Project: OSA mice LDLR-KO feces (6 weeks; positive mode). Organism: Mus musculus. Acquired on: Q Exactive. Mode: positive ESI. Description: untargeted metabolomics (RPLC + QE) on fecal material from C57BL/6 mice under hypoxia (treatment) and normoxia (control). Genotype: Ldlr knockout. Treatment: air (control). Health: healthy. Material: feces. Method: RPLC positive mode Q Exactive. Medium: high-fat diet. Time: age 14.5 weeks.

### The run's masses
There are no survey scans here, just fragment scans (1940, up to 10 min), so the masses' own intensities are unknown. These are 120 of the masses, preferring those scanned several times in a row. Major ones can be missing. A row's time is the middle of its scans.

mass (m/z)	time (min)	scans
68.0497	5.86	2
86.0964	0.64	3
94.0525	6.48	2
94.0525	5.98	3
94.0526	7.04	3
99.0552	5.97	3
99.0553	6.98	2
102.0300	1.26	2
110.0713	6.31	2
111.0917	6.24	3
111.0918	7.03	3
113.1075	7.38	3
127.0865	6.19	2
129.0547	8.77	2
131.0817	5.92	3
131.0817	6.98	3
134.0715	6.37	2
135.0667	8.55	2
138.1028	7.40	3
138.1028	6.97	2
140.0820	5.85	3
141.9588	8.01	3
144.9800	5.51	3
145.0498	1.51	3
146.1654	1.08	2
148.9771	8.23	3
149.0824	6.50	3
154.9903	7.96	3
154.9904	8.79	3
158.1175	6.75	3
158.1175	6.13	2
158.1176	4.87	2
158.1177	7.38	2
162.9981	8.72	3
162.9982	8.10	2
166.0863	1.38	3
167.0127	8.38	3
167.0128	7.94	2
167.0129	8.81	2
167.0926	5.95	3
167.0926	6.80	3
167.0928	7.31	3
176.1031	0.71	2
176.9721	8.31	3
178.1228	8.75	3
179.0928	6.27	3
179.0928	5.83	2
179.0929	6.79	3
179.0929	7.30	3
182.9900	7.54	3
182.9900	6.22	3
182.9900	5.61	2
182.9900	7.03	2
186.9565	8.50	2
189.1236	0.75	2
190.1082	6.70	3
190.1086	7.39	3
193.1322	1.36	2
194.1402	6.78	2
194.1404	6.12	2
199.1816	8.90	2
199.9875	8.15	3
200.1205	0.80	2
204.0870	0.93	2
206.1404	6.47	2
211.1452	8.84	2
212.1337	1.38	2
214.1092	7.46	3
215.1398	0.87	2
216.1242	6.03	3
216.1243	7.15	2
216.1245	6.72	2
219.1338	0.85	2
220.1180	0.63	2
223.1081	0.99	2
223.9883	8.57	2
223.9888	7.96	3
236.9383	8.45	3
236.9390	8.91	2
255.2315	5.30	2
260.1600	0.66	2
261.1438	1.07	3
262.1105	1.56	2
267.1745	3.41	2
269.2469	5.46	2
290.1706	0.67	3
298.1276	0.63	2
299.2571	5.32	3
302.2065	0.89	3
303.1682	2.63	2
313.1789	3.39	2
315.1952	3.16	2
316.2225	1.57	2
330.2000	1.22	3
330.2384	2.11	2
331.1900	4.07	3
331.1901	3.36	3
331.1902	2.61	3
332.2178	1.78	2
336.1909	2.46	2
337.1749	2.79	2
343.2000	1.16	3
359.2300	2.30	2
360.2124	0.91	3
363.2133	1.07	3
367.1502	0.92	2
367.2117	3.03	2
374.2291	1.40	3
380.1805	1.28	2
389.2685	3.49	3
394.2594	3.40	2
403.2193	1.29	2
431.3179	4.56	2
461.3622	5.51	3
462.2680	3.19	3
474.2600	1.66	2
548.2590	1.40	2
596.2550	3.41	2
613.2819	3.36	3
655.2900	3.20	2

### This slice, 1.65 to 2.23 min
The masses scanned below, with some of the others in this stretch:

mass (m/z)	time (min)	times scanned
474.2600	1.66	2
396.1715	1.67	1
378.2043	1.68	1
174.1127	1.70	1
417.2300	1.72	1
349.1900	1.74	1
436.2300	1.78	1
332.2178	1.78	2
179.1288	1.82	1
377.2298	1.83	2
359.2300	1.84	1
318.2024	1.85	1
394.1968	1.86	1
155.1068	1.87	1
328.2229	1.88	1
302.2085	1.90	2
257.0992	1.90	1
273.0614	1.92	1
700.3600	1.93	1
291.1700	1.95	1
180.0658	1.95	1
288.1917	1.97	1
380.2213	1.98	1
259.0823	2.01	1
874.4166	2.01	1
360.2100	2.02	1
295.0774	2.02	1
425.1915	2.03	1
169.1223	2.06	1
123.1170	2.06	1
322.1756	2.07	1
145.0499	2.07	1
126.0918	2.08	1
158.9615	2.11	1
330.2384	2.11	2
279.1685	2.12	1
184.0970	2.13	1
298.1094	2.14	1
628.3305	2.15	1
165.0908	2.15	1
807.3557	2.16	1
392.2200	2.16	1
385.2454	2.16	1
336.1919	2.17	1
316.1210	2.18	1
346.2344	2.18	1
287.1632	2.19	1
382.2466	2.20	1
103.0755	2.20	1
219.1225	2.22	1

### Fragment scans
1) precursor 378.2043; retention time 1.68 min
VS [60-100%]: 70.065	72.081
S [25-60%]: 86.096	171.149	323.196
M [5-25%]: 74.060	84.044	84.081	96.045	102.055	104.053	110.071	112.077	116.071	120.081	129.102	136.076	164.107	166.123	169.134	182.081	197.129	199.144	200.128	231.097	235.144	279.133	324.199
C19H28N3O5+; most likely C19H27N3O5 as [M+H]+. No structure assigned. (p = 0.96).
Peaks:
- 323.196 C17H27N2O4+ (C2HNO lost)
- 279.133 C14H19N2O4+ (C5H9NO lost)
- 235.144 C13H19N2O2+
- 231.097 C9H15N2O5+
- 200.128 C10H18NO3+
- 199.144 C10H19N2O2+
- 197.129 C10H17N2O2+
- 182.081 C9H12NO3+
- 171.149 C9H19N2O+
- 169.134 C9H17N2O+
- 166.123 C10H16NO+
- 164.107 C10H14NO+
- 136.076 C8H10NO+
- 129.102 C6H13N2O+
- 120.081 C8H10N+
- 116.071 C5H10NO2+
- 110.071 C5H8N3+
- 102.055 C4H8NO2+
- 96.045 C5H6NO+
- 86.096 C5H12N+
- 84.081 C5H10N+
- 84.044 C4H6NO+
- 74.060 C3H8NO+
- 72.081 C4H10N+
- 70.065 C4H8N+

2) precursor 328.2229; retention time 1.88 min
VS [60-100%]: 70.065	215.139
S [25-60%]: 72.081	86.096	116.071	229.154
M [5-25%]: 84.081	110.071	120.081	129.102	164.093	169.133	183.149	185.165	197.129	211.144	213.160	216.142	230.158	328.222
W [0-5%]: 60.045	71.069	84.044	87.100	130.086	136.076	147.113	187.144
C16H30N3O4+; most likely C16H29N3O4 as [M+H]+. No structure assigned. (p = 0.72).
Peaks:
- 328.222 precursor
- 229.154 C11H21N2O3+ (C5H9NO lost)
- 215.139 C10H19N2O3+
- 213.160 C11H21N2O2+
- 211.144 C11H19N2O2+
- 197.129 C10H17N2O2+
- 185.165 C10H21N2O+
- 183.149 C10H19N2O+
- 169.133 C9H17N2O+
- 164.093 C6H14NO4+
- 129.102 C6H13N2O+
- 120.081 C8H10N+
- 116.071 C5H10NO2+
- 110.071 C5H8N3+
- 86.096 C5H12N+
- 84.081 C5H10N+
- 72.081 C4H10N+
- 70.065 C4H8N+

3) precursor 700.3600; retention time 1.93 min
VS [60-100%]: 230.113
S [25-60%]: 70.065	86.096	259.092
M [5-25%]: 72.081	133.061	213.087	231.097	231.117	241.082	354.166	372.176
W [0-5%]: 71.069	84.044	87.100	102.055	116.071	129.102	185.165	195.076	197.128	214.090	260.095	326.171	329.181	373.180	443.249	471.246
By mass alone: 86.096 C5H12N+, 72.081 C4H10N+, 70.065 C4H8N+. Often a marker: 86.096 (leucine or isoleucine immonium), 70.065 (proline immonium); isomers are possible. No confident formula. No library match.

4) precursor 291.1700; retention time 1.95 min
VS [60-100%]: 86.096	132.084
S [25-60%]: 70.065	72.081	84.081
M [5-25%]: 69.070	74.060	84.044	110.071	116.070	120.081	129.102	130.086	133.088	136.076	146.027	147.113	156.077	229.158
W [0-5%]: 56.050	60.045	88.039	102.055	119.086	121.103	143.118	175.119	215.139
Ion formula probably C16H23N2O3+. The call may need more than this one scan. (p = 0.68).
Peaks:
- 215.139 C10H19N2O3+ (C6H4 lost)
- 147.113 C6H15N2O2+
- 143.118 C7H15N2O+
- 136.076 C8H10NO+
- 130.086 C6H12NO2+
- 129.102 C6H13N2O+
- 120.081 C8H10N+
- 116.070 C5H10NO2+
- 88.039 C3H6NO2+
- 86.096 C5H12N+
- 84.081 C5H10N+
- 84.044 C4H6NO+
- 74.060 C3H8NO+
- 72.081 C4H10N+
- 70.065 C4H8N+
- 69.070 C5H9+

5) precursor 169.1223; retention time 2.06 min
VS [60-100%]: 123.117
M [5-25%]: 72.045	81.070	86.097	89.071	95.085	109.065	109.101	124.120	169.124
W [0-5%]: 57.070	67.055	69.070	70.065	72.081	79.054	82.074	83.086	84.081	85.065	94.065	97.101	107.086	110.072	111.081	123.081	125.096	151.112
C10H17O2+; most likely C10H16O2 as [M+H]+. No structure assigned. (p = 0.98).
Peaks:
- 123.117 C9H15+ (CH2O2 lost)
- 109.101 C8H13+ (C2H4O2 lost)
- 109.065 C7H9O+ (C3H8O lost)
- 95.085 C7H11+ (C3H6O2 lost)
- 81.070 C6H9+ (C4H8O2 lost)
- 69.070 C5H9+
Ranked candidates for C10H16O2 [M+H]+:
- Geranic acid, CC(C)=CCCC(C)=CC(=O)O 11%
- Chrysanthemic acid, CC(C)=CC1C(C(=O)O)C1(C)C 7%
- CC1COC(=O)C2C(C)CCC12 6%
- other 76%

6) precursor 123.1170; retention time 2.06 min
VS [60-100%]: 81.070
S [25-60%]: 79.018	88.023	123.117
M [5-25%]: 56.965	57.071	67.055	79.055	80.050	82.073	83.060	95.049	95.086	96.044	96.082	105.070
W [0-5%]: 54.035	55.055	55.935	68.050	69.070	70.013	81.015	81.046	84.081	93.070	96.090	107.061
Ion formula C9H15+; adduct and structure open.

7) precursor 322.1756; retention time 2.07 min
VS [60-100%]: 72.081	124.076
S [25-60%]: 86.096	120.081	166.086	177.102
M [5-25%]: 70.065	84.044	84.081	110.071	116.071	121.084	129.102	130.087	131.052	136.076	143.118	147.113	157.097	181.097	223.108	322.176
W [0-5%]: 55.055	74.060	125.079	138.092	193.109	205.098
C16H24N3O4+; most likely C16H23N3O4 as [M+H]+. No structure assigned. (p = 0.99).
Peaks:
- 322.176 precursor
- 223.108 C11H15N2O3+ (C5H9NO lost)
- 205.098 C11H13N2O2+
- 181.097 C9H13N2O2+
- 177.102 C10H13N2O+
- 166.086 C9H12NO2+
- 157.097 C7H13N2O2+
- 147.113 C6H15N2O2+
- 143.118 C7H15N2O+
- 138.092 C8H12NO+
- 136.076 C8H10NO+
- 130.087 C6H12NO2+
- 129.102 C6H13N2O+
- 124.076 C7H10NO+
- 120.081 C8H10N+
- 116.071 C5H10NO2+
- 110.071 C5H8N3+
- 86.096 C5H12N+
- 84.081 C5H10N+
- 84.044 C4H6NO+
- 74.060 C3H8NO+
- 72.081 C4H10N+
- 70.065 C4H8N+
- 55.055 C4H7+
Ranked candidates for C16H23N3O4 [M+H]+:
- Val-Gly-Phe, CC(C)C(N)C(=O)NCC(=O)NC(Cc1ccccc1)C(=O)O 48%
- other 52%

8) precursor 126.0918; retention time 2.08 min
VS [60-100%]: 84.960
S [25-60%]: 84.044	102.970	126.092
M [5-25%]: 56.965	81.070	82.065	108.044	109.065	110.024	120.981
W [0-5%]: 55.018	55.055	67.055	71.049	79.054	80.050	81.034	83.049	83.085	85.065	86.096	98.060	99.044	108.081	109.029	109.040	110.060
Ion formula C7H12NO+; adduct and structure open. Much of the strong signal is not assigned to this ion.

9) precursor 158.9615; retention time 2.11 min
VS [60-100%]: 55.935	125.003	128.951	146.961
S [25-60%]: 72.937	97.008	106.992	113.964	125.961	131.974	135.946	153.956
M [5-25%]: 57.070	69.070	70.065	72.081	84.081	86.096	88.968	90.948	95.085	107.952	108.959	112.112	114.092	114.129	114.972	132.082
Likely salt cluster ion. (p = 0.80)

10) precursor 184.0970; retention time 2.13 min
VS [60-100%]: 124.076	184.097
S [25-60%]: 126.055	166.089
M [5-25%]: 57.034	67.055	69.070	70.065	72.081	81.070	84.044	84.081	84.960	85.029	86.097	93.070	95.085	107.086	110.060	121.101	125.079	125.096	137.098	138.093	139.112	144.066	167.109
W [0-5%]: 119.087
Ion formula C9H14NO3+; adduct and structure open. This scan alone may not settle the call. (p = 0.95).
Peaks:
- 184.097 precursor
- 144.066 C6H10NO3+ (C3H4 lost)
- 126.055 C6H8NO2+ (C3H6O lost)
- 125.096 C8H13O+ (CHNO2 lost)
- 124.076 C7H10NO+ (C2H4O2 lost)
- 110.060 C6H8NO+ (C3H6O2 lost)
- 107.086 C8H11+ (CH3NO3 lost)
- 95.085 C7H11+ (C2H3NO3 lost)
- 93.070 C7H9+ (C2H5NO3 lost)
- 86.097 C5H12N+ (C4H2O3 lost)
- 85.029 C4H5O2+ (C5H9NO lost)
- 84.081 C5H10N+
- 84.044 C4H6NO+
- 81.070 C6H9+
- 72.081 C4H10N+
- 70.065 C4H8N+
- 69.070 C5H9+
- 67.055 C5H7+
- 57.034 C3H5O+

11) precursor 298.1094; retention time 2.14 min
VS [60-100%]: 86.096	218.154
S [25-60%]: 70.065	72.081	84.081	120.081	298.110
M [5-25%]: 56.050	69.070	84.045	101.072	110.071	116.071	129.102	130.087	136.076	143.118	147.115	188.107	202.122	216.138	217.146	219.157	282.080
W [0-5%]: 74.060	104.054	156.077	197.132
Ion formula probably C12H21NNaO4S+. This ion alone may not settle the call. (p = 0.62).
Peaks:
- 298.110 precursor
- 188.107 C12H14NO+
- 136.076 C8H10NO+
- 130.087 C6H12NO2+
- 120.081 C8H10N+
- 116.071 C5H10NO2+
- 104.054 C4H10NS+
- 86.096 C5H12N+
- 84.081 C5H10N+
- 84.045 C4H6NO+
- 74.060 C3H8NO+
- 72.081 C4H10N+
- 70.065 C4H8N+
- 69.070 C5H9+
- 56.050 C3H6N+

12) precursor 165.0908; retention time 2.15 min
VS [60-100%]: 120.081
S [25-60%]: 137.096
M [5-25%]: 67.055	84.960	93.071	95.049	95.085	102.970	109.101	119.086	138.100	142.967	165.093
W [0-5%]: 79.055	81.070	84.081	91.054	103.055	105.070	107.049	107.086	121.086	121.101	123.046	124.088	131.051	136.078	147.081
Neutral losses: CO to 137.096. By mass alone: 120.081 C8H10N+, 119.086 C9H11+, 109.101 C8H13+, 95.085 C7H11+, 93.071 C7H9+, 67.055 C5H7+. Often a marker: 120.081 (phenylalanine immonium); isomers are possible. No confident formula. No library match.

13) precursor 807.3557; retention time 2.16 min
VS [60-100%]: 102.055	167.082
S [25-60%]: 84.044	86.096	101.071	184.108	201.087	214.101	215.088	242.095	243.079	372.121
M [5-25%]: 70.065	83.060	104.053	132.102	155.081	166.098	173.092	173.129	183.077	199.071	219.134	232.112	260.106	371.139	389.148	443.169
C32H55N8O14S+; most likely C32H54N8O14S as [M+H]+. No structure assigned. (p = 0.81).
Peaks:
- 214.101 C9H16N3OS+
- 184.108 C8H14N3O2+
- 173.129 C8H17N2O2+
- 173.092 C7H13N2O3+
- 166.098 C8H12N3O+
- 155.081 C7H11N2O2+
- 132.102 C6H14NO2+
- 104.053 C4H10NS+
- 102.055 C4H8NO2+
- 101.071 C4H9N2O+
- 86.096 C5H12N+
- 84.044 C4H6NO+
- 83.060 C4H7N2+
- 70.065 C4H8N+

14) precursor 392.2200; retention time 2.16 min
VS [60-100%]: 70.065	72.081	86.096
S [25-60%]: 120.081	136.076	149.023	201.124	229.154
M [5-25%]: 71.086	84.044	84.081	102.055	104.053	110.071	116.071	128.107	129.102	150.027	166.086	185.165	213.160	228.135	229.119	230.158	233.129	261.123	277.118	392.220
[M+H]+ of C20H29N3O5; a weak lead is Tyr-Pro-Ile, CCC(C)C(NC(=O)C1CCCN1C(=O)C(N)Cc1ccc(O)cc1)C(=O)O or something close to it. (p = 0.50).
Peaks:
- 392.220 precursor
- 277.118 C14H17N2O4+
- 261.123 C14H17N2O3+
- 233.129 C13H17N2O2+
- 229.154 C11H21N2O3+
- 229.119 C10H17N2O4+
- 228.135 C10H18N3O3+
- 213.160 C11H21N2O2+
- 201.124 C9H17N2O3+
- 185.165 C10H21N2O+
- 166.086 C9H12NO2+
- 149.023 C8H5O3+
- 136.076 C8H10NO+
- 129.102 C6H13N2O+
- 128.107 C7H14NO+
- 120.081 C8H10N+
- 116.071 C5H10NO2+
- 110.071 C5H8N3+
- 102.055 C4H8NO2+
- 86.096 C5H12N+
- 84.081 C5H10N+
- 84.044 C4H6NO+
- 72.081 C4H10N+
- 71.086 C5H11+
- 70.065 C4H8N+

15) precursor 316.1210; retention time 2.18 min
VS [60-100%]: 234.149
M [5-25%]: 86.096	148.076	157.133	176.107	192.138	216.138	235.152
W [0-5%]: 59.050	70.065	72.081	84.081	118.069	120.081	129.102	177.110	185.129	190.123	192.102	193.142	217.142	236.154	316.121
Ion formula probably C14H22NO5S+. (p = 0.58).
Peaks:
- 316.121 precursor
- 234.149 C14H20NO2+ (H2O3S lost)
- 216.138 C14H18NO+
- 192.138 C12H18NO+
- 176.107 C11H14NO+
- 148.076 C9H10NO+
- 86.096 C5H12N+
- 70.065 C4H8N+

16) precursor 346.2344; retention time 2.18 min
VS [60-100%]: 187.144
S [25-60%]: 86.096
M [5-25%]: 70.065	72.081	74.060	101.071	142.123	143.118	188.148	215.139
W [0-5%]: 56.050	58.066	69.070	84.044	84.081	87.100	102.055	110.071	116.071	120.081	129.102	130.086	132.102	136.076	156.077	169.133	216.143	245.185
C16H32N3O5+; most likely C16H31N3O5 as [M+H]+. No structure assigned. (p = 0.97). Class: Polypeptides.
Peaks:
- 215.139 C10H19N2O3+
- 187.144 C9H19N2O2+
- 143.118 C7H15N2O+
- 142.123 C8H16NO+
- 120.081 C8H10N+
- 101.071 C4H9N2O+
- 86.096 C5H12N+
- 84.081 C5H10N+
- 74.060 C3H8NO+
- 72.081 C4H10N+
- 70.065 C4H8N+
Ranked candidates for C16H31N3O5 [M+H]+:
- Thr-Ile-Ile, CCC(C)C(NC(=O)C(NC(=O)C(N)C(C)O)C(C)CC)C(=O)O 13%
- Thr-Ile-Leu, CCC(C)C(NC(=O)C(N)C(C)O)C(=O)NC(CC(C)C)C(=O)O 7%
- Thr-Leu-Ile, CCC(C)C(NC(=O)C(CC(C)C)NC(=O)C(N)C(C)O)C(=O)O 5%
- other 75%

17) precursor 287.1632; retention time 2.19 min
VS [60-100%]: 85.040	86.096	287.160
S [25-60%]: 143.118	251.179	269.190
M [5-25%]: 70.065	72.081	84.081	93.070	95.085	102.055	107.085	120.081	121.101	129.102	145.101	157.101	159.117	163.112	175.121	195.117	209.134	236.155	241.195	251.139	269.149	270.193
By mass alone: 159.117 C12H15+, 157.101 C12H13+, 145.101 C11H13+, 121.101 C9H13+, 120.081 C8H10N+, 107.085 C8H11+, 95.085 C7H11+, 93.070 C7H9+, 86.096 C5H12N+, 85.040 C3H5N2O+, 84.081 C5H10N+, 72.081 C4H10N+, 70.065 C4H8N+. Often a marker: 86.096 (leucine or isoleucine immonium), 70.065 (proline immonium); isomers are possible. No confident formula. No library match.

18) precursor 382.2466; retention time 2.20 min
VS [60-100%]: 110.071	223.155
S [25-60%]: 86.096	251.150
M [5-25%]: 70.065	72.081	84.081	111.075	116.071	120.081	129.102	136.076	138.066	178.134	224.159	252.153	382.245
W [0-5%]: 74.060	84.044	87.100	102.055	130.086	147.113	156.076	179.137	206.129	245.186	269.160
[M+H]+ of C18H31N5O4; a weak lead is CCC(C)C(NC(=O)C(Cc1cnc[nH]1)NC(=O)C(N)CC(C)C)C(=O)O or something close to it. (p = 0.52). Class: Polypeptides.
Peaks:
- 382.245 precursor
- 251.150 C12H19N4O2+
- 223.155 C11H19N4O+
- 206.129 C11H16N3O+
- 178.134 C10H16N3+
- 138.066 C6H8N3O+
- 136.076 C8H10NO+
- 129.102 C6H13N2O+
- 120.081 C8H10N+
- 116.071 C5H10NO2+
- 110.071 C5H8N3+
- 86.096 C5H12N+
- 84.081 C5H10N+
- 84.044 C4H6NO+
- 72.081 C4H10N+
- 70.065 C4H8N+

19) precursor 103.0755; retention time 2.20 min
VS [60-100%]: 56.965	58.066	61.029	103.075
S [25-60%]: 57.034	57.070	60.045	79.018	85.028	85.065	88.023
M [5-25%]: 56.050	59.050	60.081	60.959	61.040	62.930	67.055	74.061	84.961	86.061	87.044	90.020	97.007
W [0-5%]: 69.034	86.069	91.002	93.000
C5H11O2+; most likely C5H10O2 as [M+H]+. No structure assigned.

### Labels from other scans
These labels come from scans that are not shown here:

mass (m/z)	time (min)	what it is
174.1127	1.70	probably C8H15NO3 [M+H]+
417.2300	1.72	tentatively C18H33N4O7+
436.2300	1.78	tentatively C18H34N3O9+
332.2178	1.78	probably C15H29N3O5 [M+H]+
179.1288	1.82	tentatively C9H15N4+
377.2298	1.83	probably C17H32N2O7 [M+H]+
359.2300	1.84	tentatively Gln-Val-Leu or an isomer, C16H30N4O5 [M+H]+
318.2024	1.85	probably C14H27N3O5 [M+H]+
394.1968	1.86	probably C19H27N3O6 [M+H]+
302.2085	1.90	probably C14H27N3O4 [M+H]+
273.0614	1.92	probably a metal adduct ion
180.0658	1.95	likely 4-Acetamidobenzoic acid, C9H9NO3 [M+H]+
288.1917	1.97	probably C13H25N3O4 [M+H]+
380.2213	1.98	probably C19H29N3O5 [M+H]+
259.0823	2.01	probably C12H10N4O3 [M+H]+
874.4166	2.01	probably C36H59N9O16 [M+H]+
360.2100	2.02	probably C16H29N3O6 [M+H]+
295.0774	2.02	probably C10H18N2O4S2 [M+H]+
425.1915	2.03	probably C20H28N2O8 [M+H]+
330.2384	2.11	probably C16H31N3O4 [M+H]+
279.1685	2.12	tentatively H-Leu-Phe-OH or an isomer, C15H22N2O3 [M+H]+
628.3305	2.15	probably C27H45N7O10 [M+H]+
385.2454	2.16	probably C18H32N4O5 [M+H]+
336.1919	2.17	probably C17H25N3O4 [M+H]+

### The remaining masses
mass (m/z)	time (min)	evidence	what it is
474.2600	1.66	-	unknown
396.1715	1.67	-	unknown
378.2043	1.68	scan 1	probably C19H27N3O5 [M+H]+
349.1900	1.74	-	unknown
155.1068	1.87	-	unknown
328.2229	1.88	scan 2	probably C16H29N3O4 [M+H]+
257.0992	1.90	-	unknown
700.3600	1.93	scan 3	unknown
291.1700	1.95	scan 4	tentatively C16H23N2O3+
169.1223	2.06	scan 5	probably C10H16O2 [M+H]+
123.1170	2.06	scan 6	probably C9H15+
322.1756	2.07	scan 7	probably C16H23N3O4 [M+H]+
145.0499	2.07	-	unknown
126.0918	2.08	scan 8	probably C7H12NO+ (the spectrum may be mixed)
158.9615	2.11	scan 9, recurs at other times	probably a salt cluster ion (perhaps background, or a peak's tail)
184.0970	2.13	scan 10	probably C9H14NO3+
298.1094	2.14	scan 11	tentatively C12H21NNaO4S+
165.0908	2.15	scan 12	unknown
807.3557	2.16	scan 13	probably C32H54N8O14S [M+H]+
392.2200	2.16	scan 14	tentatively Tyr-Pro-Ile or an isomer, C20H29N3O5 [M+H]+
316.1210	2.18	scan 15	tentatively C14H22NO5S+
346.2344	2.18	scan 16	probably C16H31N3O5 [M+H]+
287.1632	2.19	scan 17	unknown
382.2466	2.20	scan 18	tentatively CCC(C)C(NC(=O)C(Cc1cnc[nH]1)NC(=O)C(N)CC(C)C)C(=O)O or an isomer, C18H31N5O4 [M+H]+
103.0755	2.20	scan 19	probably C5H10O2 [M+H]+
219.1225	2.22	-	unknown